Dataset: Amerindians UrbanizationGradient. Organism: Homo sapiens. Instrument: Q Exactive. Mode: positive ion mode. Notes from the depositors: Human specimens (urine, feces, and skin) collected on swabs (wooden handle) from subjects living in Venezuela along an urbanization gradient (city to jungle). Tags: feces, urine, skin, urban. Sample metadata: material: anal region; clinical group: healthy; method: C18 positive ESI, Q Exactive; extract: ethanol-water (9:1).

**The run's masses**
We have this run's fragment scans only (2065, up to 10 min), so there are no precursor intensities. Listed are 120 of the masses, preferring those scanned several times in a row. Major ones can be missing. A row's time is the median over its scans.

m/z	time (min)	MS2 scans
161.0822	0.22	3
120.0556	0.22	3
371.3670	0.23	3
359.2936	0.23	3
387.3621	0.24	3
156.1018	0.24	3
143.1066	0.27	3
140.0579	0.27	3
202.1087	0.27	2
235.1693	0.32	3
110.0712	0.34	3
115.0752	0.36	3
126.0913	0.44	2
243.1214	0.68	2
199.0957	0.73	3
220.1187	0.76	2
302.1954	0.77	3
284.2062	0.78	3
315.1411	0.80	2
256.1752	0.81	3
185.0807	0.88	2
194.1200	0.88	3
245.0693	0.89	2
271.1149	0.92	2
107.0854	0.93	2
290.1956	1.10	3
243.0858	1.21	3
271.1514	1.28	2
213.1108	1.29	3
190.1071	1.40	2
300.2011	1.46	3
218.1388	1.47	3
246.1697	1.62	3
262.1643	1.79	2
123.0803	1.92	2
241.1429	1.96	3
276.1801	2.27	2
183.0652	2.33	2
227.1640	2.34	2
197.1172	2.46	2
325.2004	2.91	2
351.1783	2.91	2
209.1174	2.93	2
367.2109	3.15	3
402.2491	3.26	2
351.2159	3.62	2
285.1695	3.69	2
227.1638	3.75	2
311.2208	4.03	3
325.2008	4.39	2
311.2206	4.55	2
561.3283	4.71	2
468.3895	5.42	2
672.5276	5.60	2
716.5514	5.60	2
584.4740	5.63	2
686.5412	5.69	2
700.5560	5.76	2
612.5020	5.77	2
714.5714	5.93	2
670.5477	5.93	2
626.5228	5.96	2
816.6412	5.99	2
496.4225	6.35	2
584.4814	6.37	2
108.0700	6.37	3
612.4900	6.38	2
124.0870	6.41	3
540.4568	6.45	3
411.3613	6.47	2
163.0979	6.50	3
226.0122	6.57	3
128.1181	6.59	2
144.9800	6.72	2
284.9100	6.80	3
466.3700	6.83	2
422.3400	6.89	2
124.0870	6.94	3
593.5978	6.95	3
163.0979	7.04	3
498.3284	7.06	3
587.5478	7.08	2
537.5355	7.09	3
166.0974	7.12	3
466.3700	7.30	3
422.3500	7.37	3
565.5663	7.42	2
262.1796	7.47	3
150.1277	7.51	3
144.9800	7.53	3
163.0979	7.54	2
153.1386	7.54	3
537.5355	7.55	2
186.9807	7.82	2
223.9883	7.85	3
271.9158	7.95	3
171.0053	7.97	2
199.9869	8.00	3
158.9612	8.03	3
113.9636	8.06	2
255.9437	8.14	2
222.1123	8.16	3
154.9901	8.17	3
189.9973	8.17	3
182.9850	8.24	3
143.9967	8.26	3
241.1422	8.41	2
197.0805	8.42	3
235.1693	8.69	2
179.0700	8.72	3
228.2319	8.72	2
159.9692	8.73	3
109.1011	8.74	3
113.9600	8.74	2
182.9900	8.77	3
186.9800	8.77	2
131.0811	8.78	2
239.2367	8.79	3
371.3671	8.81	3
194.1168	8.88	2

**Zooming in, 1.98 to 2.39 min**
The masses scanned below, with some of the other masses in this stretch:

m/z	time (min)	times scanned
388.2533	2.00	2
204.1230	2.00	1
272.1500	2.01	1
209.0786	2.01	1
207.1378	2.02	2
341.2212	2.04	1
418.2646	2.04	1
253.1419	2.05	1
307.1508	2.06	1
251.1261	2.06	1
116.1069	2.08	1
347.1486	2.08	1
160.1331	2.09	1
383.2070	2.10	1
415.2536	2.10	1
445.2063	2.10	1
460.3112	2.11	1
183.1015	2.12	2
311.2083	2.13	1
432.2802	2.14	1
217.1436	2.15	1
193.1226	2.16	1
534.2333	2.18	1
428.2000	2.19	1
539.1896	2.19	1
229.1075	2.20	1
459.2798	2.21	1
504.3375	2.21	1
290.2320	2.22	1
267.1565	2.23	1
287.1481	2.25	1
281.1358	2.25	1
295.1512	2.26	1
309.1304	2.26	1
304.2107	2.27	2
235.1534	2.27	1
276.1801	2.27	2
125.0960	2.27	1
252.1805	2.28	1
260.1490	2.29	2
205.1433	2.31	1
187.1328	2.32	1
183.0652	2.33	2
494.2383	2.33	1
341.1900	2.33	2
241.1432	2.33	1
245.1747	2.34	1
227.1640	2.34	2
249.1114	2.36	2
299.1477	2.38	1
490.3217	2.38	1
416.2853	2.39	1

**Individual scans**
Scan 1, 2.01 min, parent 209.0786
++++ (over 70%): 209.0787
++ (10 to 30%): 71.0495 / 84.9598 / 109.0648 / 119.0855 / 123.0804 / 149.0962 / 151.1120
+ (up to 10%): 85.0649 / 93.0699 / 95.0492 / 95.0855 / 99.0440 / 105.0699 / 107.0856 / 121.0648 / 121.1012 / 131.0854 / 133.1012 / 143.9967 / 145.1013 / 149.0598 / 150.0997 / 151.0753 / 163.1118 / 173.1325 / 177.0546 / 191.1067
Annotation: C9H14NaO4+; most likely C9H14O4 as [M+Na]+. No structure assigned. This ion alone may not settle the call.
Peak formulas, by exact mass:
71.0495 = C4H7O+
85.0649 = C5H9O+
93.0699 = C7H9+
95.0492 = C6H7O+
95.0855 = C7H11+
99.0440 = C5H7O2+
105.0699 = C8H9+
107.0856 = C8H11+
109.0648 = C7H9O+
121.0648 = C8H9O+
149.0598 = C9H9O2+
151.0753 = C9H11O2+
209.0787 = C9H14NaO4+ (precursor)

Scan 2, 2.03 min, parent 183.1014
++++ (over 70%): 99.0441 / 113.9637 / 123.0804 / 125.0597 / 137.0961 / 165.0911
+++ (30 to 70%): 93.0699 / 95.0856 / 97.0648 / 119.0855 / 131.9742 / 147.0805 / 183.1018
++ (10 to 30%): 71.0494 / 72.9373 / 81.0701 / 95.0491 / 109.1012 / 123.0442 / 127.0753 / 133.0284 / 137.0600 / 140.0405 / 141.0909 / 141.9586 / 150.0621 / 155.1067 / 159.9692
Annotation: C10H15O3+; most likely C10H14O3 as [M+H]+. No structure assigned.
Peak formulas, by exact mass:
71.0494 = C4H7O+
81.0701 = C6H9+
93.0699 = C7H9+ loss of C3H6O3
95.0491 = C6H7O+ loss of C4H8O2
95.0856 = C7H11+ loss of C3H4O3
97.0648 = C6H9O+ loss of C4H6O2
99.0441 = C5H7O2+ loss of C5H8O
109.1012 = C8H13+ loss of C2H2O3
119.0855 = C9H11+ loss of CH2O2 + H2O
123.0442 = C7H7O2+ loss of C3H8O
125.0597 = C7H9O2+ loss of C3H6O
127.0753 = C7H11O2+ loss of C3H4O
137.0600 = C8H9O2+ loss of C2H6O
137.0961 = C9H13O+ loss of CH2O2
141.0909 = C8H13O2+ loss of C2H2O
147.0805 = C10H11O+ loss of 2 H2O
155.1067 = C9H15O2+ loss of CO
165.0911 = C10H13O2+ loss of H2O
183.1018 = C10H15O3+ (precursor)

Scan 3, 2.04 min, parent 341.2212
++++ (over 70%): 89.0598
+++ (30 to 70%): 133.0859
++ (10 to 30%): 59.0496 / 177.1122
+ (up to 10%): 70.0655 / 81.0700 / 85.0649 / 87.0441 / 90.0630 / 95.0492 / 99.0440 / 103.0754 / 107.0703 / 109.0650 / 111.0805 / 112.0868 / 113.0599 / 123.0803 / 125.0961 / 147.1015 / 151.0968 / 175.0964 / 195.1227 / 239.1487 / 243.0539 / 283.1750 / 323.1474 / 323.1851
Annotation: Low-mass fragments fit 103.0754 C5H11O2+, 89.0598 C4H9O2+, 87.0441 C4H7O2+, 59.0496 C3H7O+. Possible markers: 89.0598 (polyethylene glycol unit).

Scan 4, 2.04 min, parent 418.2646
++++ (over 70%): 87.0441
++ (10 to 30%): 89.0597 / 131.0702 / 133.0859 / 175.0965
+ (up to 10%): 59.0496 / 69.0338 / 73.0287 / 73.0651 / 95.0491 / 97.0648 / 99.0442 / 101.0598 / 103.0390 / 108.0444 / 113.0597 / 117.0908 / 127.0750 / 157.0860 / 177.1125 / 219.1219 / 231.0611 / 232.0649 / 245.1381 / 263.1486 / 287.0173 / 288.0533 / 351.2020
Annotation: [M+NH4]+ of C17H36O10; a weak lead is COC(O)COCCOCCOCCOCCOCCOCCOCCO or something close to it.
Peak formulas, by exact mass:
73.0287 = C3H5O2+
87.0441 = C4H7O2+
89.0597 = C4H9O2+
101.0598 = C5H9O2+
113.0597 = C6H9O2+
131.0702 = C6H11O3+
133.0859 = C6H13O3+
175.0965 = C8H15O4+
Ranked candidates for C17H36O10 [M+NH4]+:
COC(O)COCCOCCOCCOCCOCCOCCOCCO, p=0.17
none of these, p=0.83

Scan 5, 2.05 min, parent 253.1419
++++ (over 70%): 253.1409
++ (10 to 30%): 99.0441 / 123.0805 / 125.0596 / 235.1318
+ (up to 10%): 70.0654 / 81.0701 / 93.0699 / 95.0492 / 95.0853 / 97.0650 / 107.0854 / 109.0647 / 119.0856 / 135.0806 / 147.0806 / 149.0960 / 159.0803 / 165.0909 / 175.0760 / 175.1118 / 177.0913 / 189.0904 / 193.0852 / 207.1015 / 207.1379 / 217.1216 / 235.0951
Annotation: Mass differences fit H2O to 235.1318, 2 H2O to 217.1216, C6H10O4 to 107.0854. Low-mass fragments fit 135.0806 C9H11O+, 119.0856 C9H11+, 107.0854 C8H11+, 99.0441 C5H7O2+, 97.0650 C6H9O+, 95.0853 C7H11+, 95.0492 C6H7O+, 93.0699 C7H9+, 81.0701 C6H9+, 70.0654 C4H8N+. Possible markers: 70.0654 (proline immonium).

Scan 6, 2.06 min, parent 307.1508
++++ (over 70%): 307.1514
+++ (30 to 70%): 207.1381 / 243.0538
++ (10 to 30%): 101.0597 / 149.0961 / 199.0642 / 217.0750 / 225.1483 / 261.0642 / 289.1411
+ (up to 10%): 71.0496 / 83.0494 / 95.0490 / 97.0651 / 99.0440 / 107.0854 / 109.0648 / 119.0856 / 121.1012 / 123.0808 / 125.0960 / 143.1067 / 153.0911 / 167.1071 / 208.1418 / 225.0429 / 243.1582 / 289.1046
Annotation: C15H24NaO5+; most likely C15H24O5 as [M+Na]+. No structure assigned.

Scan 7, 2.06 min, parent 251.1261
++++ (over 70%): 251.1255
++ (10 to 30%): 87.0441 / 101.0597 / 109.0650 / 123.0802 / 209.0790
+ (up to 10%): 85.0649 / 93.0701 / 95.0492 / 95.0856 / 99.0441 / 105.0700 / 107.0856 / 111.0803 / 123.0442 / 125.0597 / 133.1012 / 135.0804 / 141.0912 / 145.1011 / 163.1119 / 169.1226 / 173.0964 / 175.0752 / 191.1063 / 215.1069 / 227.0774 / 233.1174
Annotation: Tentative composition C12H20NaO4+.
Peak formulas, by exact mass:
85.0649 = C5H9O+
87.0441 = C4H7O2+
93.0701 = C7H9+
95.0492 = C6H7O+
95.0856 = C7H11+
99.0441 = C5H7O2+
101.0597 = C5H9O2+
105.0700 = C8H9+
107.0856 = C8H11+
109.0650 = C7H9O+
111.0803 = C7H11O+
123.0442 = C7H7O2+
125.0597 = C7H9O2+
133.1012 = C10H13+
135.0804 = C9H11O+
141.0912 = C8H13O2+
145.1011 = C11H13+
163.1119 = C11H15O+
169.1226 = C10H17O2+ loss of C2H3NaO2
173.0964 = C12H13O+
191.1063 = C12H15O2+
209.0790 = C9H14NaO4+ loss of C3H6
251.1255 = C12H20NaO4+ (precursor)

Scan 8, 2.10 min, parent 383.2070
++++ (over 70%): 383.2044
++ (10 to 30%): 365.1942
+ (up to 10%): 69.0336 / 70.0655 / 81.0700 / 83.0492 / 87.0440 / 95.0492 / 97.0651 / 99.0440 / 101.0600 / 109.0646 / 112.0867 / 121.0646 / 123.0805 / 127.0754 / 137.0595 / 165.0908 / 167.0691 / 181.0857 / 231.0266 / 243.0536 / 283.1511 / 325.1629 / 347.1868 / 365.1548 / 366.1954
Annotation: Low-mass fragments fit 127.0754 C7H11O2+, 112.0867 C5H10N3+, 101.0600 C5H9O2+, 97.0651 C6H9O+, 81.0700 C6H9+, 70.0655 C4H8N+, 69.0336 C4H5O+. Possible markers: 70.0655 (proline immonium).

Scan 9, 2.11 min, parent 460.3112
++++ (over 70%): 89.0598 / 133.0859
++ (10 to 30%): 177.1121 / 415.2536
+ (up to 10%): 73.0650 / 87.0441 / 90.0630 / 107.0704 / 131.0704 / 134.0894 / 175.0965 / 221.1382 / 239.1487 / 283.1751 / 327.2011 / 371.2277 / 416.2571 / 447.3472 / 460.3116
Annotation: [M+NH4]+ of C20H42O10; best candidate, uncertain: PEG-10EO, CCOCCOCCOCCOCCOCCOCCOCCOCCOCCO. Class: Organooxygen compounds.
Peak formulas, by exact mass:
87.0441 = C4H7O2+
89.0598 = C4H9O2+
133.0859 = C6H13O3+
177.1121 = C8H17O4+
221.1382 = C10H21O5+
415.2536 = C18H39O10+ loss of C2H7N
460.3116 = C20H46NO10+ (precursor)
Ranked candidates for C20H42O10 [M+NH4]+:
PEG-10EO, CCOCCOCCOCCOCCOCCOCCOCCOCCOCCO, p=0.55
none of these, p=0.45

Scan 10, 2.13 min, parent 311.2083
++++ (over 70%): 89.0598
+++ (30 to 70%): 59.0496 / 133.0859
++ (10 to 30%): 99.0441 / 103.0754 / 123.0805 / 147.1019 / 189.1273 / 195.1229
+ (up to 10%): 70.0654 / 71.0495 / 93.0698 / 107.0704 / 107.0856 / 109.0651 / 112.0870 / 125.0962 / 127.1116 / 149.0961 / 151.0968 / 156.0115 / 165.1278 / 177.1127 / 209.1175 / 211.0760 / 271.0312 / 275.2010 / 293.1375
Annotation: Tentative composition C14H31O7+.
Peak formulas, by exact mass:
59.0496 = C3H7O+
71.0495 = C4H7O+
89.0598 = C4H9O2+
93.0698 = C7H9+
99.0441 = C5H7O2+
103.0754 = C5H11O2+
107.0704 = C4H11O3+
107.0856 = C8H11+
109.0651 = C7H9O+
127.1116 = C8H15O+
133.0859 = C6H13O3+
147.1019 = C7H15O3+
149.0961 = C10H13O+
151.0968 = C6H15O4+
165.1278 = C11H17O+
177.1127 = C8H17O4+
195.1229 = C8H19O5+
209.1175 = C12H17O3+

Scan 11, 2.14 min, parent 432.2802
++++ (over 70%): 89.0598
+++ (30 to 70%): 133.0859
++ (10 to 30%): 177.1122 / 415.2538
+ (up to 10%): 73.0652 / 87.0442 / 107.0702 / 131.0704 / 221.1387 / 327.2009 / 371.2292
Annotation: Likely Nonaethylene glycol, OCCOCCOCCOCCOCCOCCOCCOCCOCCO (C18H38O10, [M+NH4]+).
Peak formulas, by exact mass:
87.0442 = C4H7O2+
89.0598 = C4H9O2+ from *CCOCCO
133.0859 = C6H13O3+ from *CCOCCOCCO
177.1122 = C8H17O4+ from *CCOCCOCCOCCO
415.2538 = C18H39O10+ loss of NH3
Ranked candidates for C18H38O10 [M+NH4]+:
Nonaethylene glycol, OCCOCCOCCOCCOCCOCCOCCOCCOCCO, p=0.88
none of these, p=0.12

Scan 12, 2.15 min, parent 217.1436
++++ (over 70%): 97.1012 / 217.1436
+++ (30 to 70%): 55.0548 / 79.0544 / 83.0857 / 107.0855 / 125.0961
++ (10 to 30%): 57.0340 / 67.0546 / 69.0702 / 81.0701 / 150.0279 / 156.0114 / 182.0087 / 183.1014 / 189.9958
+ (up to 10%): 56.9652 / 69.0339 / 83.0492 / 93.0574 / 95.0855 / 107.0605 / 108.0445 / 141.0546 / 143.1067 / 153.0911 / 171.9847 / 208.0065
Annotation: A weak lead: MG 8:1, C11H20O4, [M+H]+.
Peak formulas, by exact mass:
55.0548 = C4H7+
57.0340 = C3H5O+
67.0546 = C5H7+
69.0339 = C4H5O+
69.0702 = C5H9+
79.0544 = C6H7+
81.0701 = C6H9+
83.0492 = C5H7O+
83.0857 = C6H11+
95.0855 = C7H11+
97.1012 = C7H13+
107.0855 = C8H11+
143.1067 = C8H15O2+ loss of C3H6O2
153.0911 = C9H13O2+
183.1014 = C10H15O3+
217.1436 = C11H21O4+ (precursor)

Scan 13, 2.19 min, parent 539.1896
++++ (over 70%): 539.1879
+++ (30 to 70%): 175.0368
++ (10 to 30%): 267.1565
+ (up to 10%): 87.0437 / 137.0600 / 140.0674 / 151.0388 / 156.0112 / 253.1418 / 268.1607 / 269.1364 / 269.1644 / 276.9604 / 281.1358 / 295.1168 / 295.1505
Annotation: [M+Na]+ of C27H32O10; a weak lead is COc1cc(C(O)C(CO)Oc2ccc(C(O)C(CO)c3ccc(O)c(OC)c3)cc2OC)ccc1O or something close to it. This ion alone may not settle the call.
Peak formulas, by exact mass:
151.0388 = C8H7O3+
175.0368 = C8H8NaO3+
253.1418 = C12H22NaO4+
267.1565 = C13H24NaO4+
281.1358 = C13H22NaO5+
295.1505 = C14H24NaO5+
539.1879 = C27H32NaO10+ (precursor)

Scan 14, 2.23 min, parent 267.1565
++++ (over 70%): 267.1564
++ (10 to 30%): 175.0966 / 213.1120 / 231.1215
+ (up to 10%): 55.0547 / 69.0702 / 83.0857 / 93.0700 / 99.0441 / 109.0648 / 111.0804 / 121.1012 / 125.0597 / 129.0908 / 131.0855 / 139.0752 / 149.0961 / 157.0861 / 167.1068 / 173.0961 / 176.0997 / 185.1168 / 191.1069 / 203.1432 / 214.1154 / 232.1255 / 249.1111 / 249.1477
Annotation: C13H24NaO4+; most likely C13H24O4 as [M+Na]+. No structure assigned.
Peak formulas, by exact mass:
55.0547 = C4H7+
69.0702 = C5H9+
83.0857 = C6H11+
93.0700 = C7H9+
99.0441 = C5H7O2+
109.0648 = C7H9O+
111.0804 = C7H11O+
125.0597 = C7H9O2+
129.0908 = C7H13O2+
131.0855 = C10H11+
139.0752 = C8H11O2+
149.0961 = C10H13O+
157.0861 = C8H13O3+
167.1068 = C10H15O2+
175.0966 = C8H15O4+ loss of C5H9Na
185.1168 = C10H17O3+ loss of C3H7NaO
267.1564 = C13H24NaO4+ (precursor)

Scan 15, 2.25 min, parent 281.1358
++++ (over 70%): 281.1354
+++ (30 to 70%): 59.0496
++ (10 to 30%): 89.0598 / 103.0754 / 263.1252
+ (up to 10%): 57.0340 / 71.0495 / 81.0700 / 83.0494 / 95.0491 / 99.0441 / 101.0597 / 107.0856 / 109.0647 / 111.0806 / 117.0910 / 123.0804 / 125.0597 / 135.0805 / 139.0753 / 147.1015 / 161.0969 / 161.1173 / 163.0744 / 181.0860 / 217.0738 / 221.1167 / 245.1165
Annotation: Tentative composition C13H22NaO5+. This ion alone may not settle the call.
Peak formulas, by exact mass:
57.0340 = C3H5O+
59.0496 = C3H7O+
71.0495 = C4H7O+
81.0700 = C6H9+
89.0598 = C4H9O2+
95.0491 = C6H7O+
99.0441 = C5H7O2+
101.0597 = C5H9O2+
103.0754 = C5H11O2+
107.0856 = C8H11+
109.0647 = C7H9O+
111.0806 = C7H11O+
117.0910 = C6H13O2+
125.0597 = C7H9O2+
135.0805 = C9H11O+
147.1015 = C7H15O3+
221.1167 = C13H17O3+
263.1252 = C13H20NaO4+ loss of H2O
281.1354 = C13H22NaO5+ (precursor)

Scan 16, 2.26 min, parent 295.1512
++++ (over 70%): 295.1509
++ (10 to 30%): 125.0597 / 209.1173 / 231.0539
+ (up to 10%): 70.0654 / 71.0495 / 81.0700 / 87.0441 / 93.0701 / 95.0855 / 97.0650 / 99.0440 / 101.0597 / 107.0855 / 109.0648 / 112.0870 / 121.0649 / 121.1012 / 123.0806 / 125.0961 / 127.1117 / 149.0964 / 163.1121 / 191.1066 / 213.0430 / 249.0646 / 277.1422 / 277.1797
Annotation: Low-mass fragments fit 125.0597 C7H9O2+, 112.0870 C5H10N3+, 109.0648 C7H9O+, 107.0855 C8H11+, 101.0597 C5H9O2+, 97.0650 C6H9O+, 95.0855 C7H11+, 93.0701 C7H9+, 87.0441 C4H7O2+, 81.0700 C6H9+, 71.0495 C4H7O+, 70.0654 C4H8N+. Possible markers: 70.0654 (proline immonium).

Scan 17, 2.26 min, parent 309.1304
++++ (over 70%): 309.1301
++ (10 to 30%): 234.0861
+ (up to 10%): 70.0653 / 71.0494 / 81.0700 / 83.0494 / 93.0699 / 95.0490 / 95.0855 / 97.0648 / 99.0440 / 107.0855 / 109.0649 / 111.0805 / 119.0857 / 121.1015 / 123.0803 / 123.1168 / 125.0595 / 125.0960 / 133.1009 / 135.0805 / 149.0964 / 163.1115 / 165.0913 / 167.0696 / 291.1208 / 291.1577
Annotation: Mass differences fit H2O to 291.1208. Low-mass fragments fit 149.0964 C10H13O+, 135.0805 C9H11O+, 133.1009 C10H13+, 123.1168 C9H15+, 119.0857 C9H11+, 111.0805 C7H11O+, 109.0649 C7H9O+, 107.0855 C8H11+, 97.0648 C6H9O+, 95.0855 C7H11+, 93.0699 C7H9+, 83.0494 C5H7O+, 81.0700 C6H9+, 71.0494 C4H7O+, 70.0653 C4H8N+. Possible markers: 70.0653 (proline immonium).

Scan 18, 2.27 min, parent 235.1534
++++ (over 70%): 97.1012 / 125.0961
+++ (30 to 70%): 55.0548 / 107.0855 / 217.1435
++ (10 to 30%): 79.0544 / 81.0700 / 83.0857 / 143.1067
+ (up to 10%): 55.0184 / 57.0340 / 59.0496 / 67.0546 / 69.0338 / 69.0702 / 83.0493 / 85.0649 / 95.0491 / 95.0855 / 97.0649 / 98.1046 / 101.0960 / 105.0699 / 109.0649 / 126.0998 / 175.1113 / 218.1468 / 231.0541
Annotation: A weak lead: MG 8:0;O, C11H22O5, [M+H]+.
Peak formulas, by exact mass:
55.0548 = C4H7+
57.0340 = C3H5O+
67.0546 = C5H7+
69.0338 = C4H5O+
69.0702 = C5H9+
79.0544 = C6H7+
81.0700 = C6H9+
83.0857 = C6H11+
97.1012 = C7H13+
107.0855 = C8H11+
143.1067 = C8H15O2+ loss of C3H8O3
217.1435 = C11H21O4+ loss of H2O

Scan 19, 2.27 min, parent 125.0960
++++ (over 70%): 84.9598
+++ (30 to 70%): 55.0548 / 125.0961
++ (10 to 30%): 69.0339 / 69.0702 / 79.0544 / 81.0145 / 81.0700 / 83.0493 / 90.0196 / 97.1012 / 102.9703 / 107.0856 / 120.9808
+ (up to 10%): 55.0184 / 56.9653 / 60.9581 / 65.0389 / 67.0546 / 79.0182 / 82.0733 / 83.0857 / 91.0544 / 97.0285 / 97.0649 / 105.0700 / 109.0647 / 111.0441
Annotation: Tentative composition C8H13O+. May be an in-source fragment.
Peak formulas, by exact mass:
55.0184 = C3H3O+ loss of C5H10
55.0548 = C4H7+ loss of C4H6O
67.0546 = C5H7+ loss of C3H6O
69.0339 = C4H5O+ loss of C4H8
69.0702 = C5H9+ loss of C3H4O
79.0544 = C6H7+ loss of C2H6O
81.0700 = C6H9+ loss of C2H4O
83.0493 = C5H7O+ loss of C3H6
83.0857 = C6H11+ loss of C2H2O
97.0649 = C6H9O+ loss of C2H4
97.1012 = C7H13+ loss of CO
107.0856 = C8H11+ loss of H2O

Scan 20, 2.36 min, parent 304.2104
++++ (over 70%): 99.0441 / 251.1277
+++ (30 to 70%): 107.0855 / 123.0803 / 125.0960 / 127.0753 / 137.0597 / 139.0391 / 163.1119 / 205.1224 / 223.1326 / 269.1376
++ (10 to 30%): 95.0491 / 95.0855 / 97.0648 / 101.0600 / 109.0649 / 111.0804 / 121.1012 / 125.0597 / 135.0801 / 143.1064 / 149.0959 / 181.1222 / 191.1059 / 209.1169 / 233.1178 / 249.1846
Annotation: Tentative composition C15H30NO5+. A better scan would help confirm this.
Peak formulas, by exact mass:
95.0491 = C6H7O+
95.0855 = C7H11+
97.0648 = C6H9O+
99.0441 = C5H7O2+
101.0600 = C5H9O2+
107.0855 = C8H11+
109.0649 = C7H9O+
111.0804 = C7H11O+
125.0597 = C7H9O2+
127.0753 = C7H11O2+
135.0801 = C9H11O+
137.0597 = C8H9O2+
139.0391 = C7H7O3+
143.1064 = C8H15O2+
149.0959 = C10H13O+
163.1119 = C11H15O+
191.1059 = C12H15O2+
205.1224 = C13H17O2+
209.1169 = C12H17O3+
223.1326 = C13H19O3+

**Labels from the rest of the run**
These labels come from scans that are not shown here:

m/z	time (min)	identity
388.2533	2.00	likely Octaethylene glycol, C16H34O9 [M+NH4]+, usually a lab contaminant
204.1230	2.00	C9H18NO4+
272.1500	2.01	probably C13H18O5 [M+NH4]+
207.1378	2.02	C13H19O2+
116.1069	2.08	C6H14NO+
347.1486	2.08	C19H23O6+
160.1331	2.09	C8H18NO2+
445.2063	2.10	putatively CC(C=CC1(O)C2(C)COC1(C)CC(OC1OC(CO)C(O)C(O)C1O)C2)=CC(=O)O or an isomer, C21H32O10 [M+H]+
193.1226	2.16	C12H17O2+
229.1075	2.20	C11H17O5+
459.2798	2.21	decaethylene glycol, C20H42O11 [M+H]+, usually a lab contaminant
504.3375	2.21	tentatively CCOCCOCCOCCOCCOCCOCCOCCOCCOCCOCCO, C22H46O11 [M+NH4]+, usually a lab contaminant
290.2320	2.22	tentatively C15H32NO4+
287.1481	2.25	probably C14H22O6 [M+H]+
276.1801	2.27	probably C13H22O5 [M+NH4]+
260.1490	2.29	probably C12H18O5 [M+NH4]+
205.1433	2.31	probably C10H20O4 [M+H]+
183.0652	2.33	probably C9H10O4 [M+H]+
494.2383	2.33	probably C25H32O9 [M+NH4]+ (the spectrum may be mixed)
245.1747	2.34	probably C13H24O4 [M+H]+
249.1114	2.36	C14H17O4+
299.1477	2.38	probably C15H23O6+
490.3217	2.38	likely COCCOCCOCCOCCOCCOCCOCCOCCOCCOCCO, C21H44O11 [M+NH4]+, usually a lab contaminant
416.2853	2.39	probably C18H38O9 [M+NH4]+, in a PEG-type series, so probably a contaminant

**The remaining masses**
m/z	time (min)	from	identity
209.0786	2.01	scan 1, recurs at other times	probably C9H14O4 [M+Na]+ (perhaps background, or a peak's tail)
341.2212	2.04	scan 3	unknown
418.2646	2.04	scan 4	tentatively COC(O)COCCOCCOCCOCCOCCOCCOCCO or an isomer, C17H36O10 [M+NH4]+, usually a lab contaminant
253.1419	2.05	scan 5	unknown
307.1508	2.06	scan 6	probably C15H24O5 [M+Na]+
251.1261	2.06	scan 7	tentatively C12H20NaO4+
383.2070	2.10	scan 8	unknown
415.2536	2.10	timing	probably [M+H]+ of the molecule that gives 432.2802 (likely Nonaethylene glycol), usually a lab contaminant
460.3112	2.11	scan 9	tentatively PEG-10EO, C20H42O10 [M+NH4]+, usually a lab contaminant
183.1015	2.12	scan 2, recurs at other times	probably C10H14O3 [M+H]+ (perhaps background, or a peak's tail)
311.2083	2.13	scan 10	tentatively C14H31O7+
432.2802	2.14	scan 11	likely Nonaethylene glycol, C18H38O10 [M+NH4]+, usually a lab contaminant
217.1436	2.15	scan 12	tentatively MG 8:1, C11H20O4 [M+H]+
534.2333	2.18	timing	probably [M+NH4]+ of the molecule that gives 539.1896 (C27H32O10)
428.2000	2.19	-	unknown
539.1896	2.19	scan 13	tentatively COc1cc(C(O)C(CO)Oc2ccc(C(O)C(CO)c3ccc(O)c(OC)c3)cc2OC)ccc1O or an isomer, C27H32O10 [M+Na]+
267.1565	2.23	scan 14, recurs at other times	probably C13H24O4 [M+Na]+ (perhaps background, or a peak's tail)
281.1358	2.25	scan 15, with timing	probably [M+Na]+ of the molecule that gives 276.1801 (C13H22O5)
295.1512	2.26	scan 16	unknown
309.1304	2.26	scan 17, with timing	probably [M+Na]+ of the molecule that gives 287.1481 (C14H22O6)
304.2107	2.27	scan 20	tentatively C15H30NO5+
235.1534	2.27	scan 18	tentatively MG 8:0;O, C11H22O5 [M+H]+
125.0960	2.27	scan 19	tentatively C8H13O+
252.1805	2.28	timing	probably [M+NH4]+ of the molecule that gives 235.1534 (tentatively MG 8:0;O)
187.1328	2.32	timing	probably [M+H-H2O]+ of the molecule that gives 205.1433 (C10H20O4)
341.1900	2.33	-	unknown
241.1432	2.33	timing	probably [M+H-H2O]+ of the molecule that gives 276.1801 (C13H22O5)
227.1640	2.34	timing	probably [M+H-H2O]+ of the molecule that gives 245.1747 (C13H24O4)

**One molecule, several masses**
- At 2.14 min, 2 masses probably come from one molecule, likely Nonaethylene glycol (C18H38O10), usually a lab contaminant: 432.2802 [M+NH4]+ and 415.2536 [M+H]+.
- At 2.19 min, 2 masses probably come from one molecule, tentatively COc1cc(C(O)C(CO)Oc2ccc(C(O)C(CO)c3ccc(O)c(OC)c3)cc2OC)ccc1O or an isomer (C27H32O10): 539.1896 [M+Na]+ and 534.2333 [M+NH4]+.
- At 2.25 min, 2 masses probably come from one molecule, C14H22O6: 287.1481 [M+H]+ and 309.1304 [M+Na]+.
- At 2.27 min, 2 masses probably come from one molecule, tentatively MG 8:0;O (C11H22O5): 235.1534 [M+H]+ and 252.1805 [M+NH4]+.
- At 2.27 min, 3 masses probably come from one molecule, C13H22O5: 276.1801 [M+NH4]+, 281.1358 [M+Na]+ and 241.1432 [M+H-H2O]+.
- At 2.31 min, 2 masses probably come from one molecule, C10H20O4: 205.1433 [M+H]+ and 187.1328 [M+H-H2O]+.
- At 2.34 min, 2 masses probably come from one molecule, C13H24O4: 245.1747 [M+H]+ and 227.1640 [M+H-H2O]+.